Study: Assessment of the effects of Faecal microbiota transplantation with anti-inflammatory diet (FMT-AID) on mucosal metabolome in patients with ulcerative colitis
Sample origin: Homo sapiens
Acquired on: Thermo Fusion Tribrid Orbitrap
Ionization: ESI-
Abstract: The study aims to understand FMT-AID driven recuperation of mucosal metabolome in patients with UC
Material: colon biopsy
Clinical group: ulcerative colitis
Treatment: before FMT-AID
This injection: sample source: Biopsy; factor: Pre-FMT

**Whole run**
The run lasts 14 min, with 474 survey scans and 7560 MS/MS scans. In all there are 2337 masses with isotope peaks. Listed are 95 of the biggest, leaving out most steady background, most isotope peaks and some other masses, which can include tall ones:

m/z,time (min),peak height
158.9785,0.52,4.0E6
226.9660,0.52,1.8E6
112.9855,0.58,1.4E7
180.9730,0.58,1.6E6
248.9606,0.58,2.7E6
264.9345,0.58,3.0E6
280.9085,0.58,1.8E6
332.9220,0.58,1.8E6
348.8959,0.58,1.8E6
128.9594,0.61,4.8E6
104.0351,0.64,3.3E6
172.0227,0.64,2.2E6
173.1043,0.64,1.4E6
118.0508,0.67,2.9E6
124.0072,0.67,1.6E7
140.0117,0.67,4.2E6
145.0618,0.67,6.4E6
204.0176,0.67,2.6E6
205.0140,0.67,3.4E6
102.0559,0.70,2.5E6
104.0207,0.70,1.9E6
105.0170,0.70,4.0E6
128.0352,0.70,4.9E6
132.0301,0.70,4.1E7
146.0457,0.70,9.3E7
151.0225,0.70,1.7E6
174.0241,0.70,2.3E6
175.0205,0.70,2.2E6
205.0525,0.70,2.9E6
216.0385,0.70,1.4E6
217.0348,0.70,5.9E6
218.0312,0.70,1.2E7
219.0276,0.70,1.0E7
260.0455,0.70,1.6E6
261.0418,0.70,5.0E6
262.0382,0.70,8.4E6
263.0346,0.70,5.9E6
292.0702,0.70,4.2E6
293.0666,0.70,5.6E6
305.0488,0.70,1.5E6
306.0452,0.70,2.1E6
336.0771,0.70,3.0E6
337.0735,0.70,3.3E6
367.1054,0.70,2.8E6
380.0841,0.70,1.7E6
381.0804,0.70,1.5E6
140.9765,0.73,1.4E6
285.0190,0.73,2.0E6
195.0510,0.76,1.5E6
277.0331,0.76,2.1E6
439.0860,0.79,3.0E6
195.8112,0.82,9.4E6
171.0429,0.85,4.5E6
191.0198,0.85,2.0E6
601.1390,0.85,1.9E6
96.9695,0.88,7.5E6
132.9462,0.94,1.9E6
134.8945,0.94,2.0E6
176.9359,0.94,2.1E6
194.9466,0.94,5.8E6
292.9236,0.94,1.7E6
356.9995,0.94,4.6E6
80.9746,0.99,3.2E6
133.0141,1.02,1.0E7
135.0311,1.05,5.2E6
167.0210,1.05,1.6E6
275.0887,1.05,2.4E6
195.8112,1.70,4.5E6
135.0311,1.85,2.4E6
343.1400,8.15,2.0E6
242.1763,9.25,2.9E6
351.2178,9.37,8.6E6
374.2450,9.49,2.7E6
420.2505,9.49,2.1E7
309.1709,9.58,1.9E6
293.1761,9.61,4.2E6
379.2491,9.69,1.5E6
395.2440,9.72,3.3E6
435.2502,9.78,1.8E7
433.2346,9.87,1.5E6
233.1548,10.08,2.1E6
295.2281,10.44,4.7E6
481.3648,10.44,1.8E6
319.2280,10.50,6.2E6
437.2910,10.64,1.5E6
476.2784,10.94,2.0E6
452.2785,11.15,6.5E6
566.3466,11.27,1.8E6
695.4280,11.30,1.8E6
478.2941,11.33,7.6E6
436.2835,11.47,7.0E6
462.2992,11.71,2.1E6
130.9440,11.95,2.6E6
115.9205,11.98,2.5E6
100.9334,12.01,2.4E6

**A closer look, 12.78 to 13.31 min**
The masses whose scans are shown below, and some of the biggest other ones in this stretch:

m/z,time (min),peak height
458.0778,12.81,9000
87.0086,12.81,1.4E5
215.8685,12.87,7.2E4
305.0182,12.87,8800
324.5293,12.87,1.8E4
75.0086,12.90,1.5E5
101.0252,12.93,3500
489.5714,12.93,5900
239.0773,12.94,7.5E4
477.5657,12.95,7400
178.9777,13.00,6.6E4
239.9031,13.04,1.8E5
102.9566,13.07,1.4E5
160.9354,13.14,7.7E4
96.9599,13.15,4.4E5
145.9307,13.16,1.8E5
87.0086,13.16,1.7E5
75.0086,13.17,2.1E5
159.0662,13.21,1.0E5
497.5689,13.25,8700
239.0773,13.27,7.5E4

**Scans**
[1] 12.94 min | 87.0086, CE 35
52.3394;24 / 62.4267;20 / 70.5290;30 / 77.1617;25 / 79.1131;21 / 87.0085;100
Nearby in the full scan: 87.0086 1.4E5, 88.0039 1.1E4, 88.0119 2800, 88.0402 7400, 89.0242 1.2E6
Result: Tentative composition C3H3O3-. Possibly formed in the source. Some main peaks are unassigned, so the spectrum may be mixed.

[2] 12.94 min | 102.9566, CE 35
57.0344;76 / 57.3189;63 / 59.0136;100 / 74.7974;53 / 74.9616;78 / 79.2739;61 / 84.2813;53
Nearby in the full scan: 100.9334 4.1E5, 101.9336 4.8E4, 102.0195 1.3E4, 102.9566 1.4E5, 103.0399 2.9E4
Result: Reads as inorganic or metal-containing ion. A better scan would help confirm this. Confidence 0.78.

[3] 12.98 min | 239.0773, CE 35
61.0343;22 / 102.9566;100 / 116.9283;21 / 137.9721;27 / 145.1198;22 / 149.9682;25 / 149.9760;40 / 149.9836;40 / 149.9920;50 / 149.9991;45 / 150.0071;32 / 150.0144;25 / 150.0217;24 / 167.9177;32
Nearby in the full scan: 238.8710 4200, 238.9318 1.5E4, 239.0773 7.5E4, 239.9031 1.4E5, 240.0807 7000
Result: Tentative composition C8H15O8-. A better scan would help confirm this. Some main peaks are unassigned, so the spectrum may be mixed.

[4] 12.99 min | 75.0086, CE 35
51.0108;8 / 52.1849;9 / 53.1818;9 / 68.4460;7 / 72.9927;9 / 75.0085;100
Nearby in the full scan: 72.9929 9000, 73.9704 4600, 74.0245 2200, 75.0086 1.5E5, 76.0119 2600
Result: The ion is C2H3O3-. A better scan would help confirm this.

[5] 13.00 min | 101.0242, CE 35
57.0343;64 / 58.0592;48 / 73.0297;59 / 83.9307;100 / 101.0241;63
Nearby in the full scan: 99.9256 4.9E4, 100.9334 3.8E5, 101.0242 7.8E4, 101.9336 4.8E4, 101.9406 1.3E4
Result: Tentative composition C4H5O3-. The spectrum may be mixed.

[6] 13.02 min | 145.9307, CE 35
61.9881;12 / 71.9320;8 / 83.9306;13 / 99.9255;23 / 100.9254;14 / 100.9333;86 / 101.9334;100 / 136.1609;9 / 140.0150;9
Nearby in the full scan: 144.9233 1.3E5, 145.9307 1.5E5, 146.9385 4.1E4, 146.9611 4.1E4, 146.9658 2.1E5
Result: Reads as inorganic or metal-containing ion. Confidence 0.80.

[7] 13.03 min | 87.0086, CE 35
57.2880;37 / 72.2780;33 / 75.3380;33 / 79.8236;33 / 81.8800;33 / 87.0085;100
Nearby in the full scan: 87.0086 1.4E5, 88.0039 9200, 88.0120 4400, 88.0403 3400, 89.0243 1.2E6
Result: The ion is C3H3O3-. Possibly formed in the source. Some main peaks are unassigned, so the spectrum may be mixed.

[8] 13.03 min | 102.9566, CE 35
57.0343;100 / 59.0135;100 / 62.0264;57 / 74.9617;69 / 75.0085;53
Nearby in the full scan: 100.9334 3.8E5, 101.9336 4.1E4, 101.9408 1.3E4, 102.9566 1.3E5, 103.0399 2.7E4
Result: Reads as inorganic or metal-containing ion. A better scan would help confirm this. Confidence 0.78.

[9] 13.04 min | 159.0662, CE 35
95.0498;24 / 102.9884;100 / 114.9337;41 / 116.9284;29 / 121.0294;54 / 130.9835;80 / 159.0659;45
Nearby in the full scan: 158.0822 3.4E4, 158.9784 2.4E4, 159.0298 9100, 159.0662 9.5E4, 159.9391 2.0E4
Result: The ion is C7H11O4-. A better scan would help confirm this. Some main peaks are unassigned, so the spectrum may be mixed.

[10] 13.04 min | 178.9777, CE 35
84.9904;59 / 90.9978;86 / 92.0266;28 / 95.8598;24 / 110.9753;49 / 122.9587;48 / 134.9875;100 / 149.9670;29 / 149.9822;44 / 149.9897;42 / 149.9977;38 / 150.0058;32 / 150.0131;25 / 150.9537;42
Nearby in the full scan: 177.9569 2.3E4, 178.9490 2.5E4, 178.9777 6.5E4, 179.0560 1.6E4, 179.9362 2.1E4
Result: Reads as inorganic or metal-containing ion. Confidence 0.80. The spectrum may be mixed.

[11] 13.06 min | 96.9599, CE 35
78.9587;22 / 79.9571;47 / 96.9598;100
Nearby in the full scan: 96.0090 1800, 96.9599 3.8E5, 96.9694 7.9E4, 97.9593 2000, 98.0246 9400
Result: Reads as inorganic or metal-containing ion. Confidence 0.65.

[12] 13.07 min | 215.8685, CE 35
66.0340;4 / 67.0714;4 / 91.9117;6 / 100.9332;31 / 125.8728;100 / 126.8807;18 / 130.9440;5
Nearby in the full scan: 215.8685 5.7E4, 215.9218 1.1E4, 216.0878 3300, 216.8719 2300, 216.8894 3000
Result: Reads as inorganic or metal-containing ion. Confidence 0.80.

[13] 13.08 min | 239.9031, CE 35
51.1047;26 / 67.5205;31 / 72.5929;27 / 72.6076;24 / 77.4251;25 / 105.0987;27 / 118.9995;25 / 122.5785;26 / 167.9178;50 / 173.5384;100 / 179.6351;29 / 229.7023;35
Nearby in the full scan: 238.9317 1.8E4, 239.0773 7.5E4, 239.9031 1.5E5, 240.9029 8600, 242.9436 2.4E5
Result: Reads as inorganic or metal-containing ion. A better scan would help confirm this. Confidence 0.78.

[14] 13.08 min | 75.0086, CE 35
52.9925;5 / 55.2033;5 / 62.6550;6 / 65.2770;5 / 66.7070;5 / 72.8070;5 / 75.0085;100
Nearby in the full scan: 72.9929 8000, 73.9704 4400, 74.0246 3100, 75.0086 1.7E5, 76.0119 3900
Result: The ion is C2H3O3-. A better scan would help confirm this.

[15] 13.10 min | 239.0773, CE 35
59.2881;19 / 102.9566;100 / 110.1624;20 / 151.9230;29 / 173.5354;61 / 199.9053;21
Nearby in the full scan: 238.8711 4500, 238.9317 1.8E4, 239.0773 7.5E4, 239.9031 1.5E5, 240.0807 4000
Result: Tentative composition C8H15O8-. Some main peaks are unassigned, so the spectrum may be mixed.

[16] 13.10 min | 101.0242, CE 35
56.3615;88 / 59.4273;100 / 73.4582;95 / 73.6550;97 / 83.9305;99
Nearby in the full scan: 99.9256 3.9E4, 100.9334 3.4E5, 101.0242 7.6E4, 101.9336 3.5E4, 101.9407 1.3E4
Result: Tentative composition C4H5O3-. A better scan would help confirm this. Some main peaks are unassigned, so the spectrum may be mixed. The spectrum may be mixed.

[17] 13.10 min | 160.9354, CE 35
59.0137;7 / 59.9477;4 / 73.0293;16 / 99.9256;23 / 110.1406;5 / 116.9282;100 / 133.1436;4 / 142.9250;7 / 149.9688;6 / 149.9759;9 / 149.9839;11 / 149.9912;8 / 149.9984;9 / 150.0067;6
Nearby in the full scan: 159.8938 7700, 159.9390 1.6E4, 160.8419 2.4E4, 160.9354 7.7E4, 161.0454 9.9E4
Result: Reads as inorganic or metal-containing ion. Confidence 0.80. The spectrum may be mixed.

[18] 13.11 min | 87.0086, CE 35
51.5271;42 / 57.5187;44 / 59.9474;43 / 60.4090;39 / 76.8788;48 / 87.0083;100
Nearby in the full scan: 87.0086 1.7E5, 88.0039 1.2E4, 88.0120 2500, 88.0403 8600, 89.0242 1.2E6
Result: The ion is C3H3O3-. Possibly formed in the source. Some main peaks are unassigned, so the spectrum may be mixed.

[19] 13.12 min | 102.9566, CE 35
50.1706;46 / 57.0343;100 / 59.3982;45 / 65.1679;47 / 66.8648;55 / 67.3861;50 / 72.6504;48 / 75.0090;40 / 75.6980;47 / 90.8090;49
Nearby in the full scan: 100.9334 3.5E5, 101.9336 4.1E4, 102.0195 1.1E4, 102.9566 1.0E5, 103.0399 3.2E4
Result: Reads as inorganic or metal-containing ion. A better scan would help confirm this. Confidence 0.77.

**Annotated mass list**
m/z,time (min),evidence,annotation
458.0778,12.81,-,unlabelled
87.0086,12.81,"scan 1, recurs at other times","tentatively C3H3O3- (the spectrum may be mixed) (perhaps background, or a peak's tail)"
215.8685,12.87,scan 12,probably an inorganic or metal-containing ion
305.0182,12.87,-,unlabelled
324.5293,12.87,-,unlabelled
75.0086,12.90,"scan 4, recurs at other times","probably C2H3O3- (perhaps background, or a peak's tail)"
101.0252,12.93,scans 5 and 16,tentatively C4H5O3- (the spectrum may be mixed)
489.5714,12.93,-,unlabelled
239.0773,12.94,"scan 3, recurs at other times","tentatively C8H15O8- (the spectrum may be mixed) (perhaps background, or a peak's tail)"
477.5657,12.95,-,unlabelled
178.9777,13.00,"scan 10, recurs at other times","probably an inorganic or metal-containing ion (perhaps background, or a peak's tail)"
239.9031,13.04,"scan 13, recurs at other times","probably an inorganic or metal-containing ion (perhaps background, or a peak's tail)"
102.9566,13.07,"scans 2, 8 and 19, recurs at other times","probably an inorganic or metal-containing ion (perhaps background, or a peak's tail)"
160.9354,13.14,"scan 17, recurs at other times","probably an inorganic or metal-containing ion (perhaps background, or a peak's tail)"
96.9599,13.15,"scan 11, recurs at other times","probably an inorganic or metal-containing ion (perhaps background, or a peak's tail)"
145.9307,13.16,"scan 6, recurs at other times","probably an inorganic or metal-containing ion (perhaps background, or a peak's tail)"
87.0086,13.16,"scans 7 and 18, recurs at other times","probably C3H3O3- (the spectrum may be mixed) (perhaps background, or a peak's tail)"
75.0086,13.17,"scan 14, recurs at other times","probably C2H3O3- (perhaps background, or a peak's tail)"
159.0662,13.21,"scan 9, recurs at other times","probably C7H11O4- (the spectrum may be mixed) (perhaps background, or a peak's tail)"
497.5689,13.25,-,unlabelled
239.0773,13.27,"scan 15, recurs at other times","tentatively C8H15O8- (the spectrum may be mixed) (perhaps background, or a peak's tail)"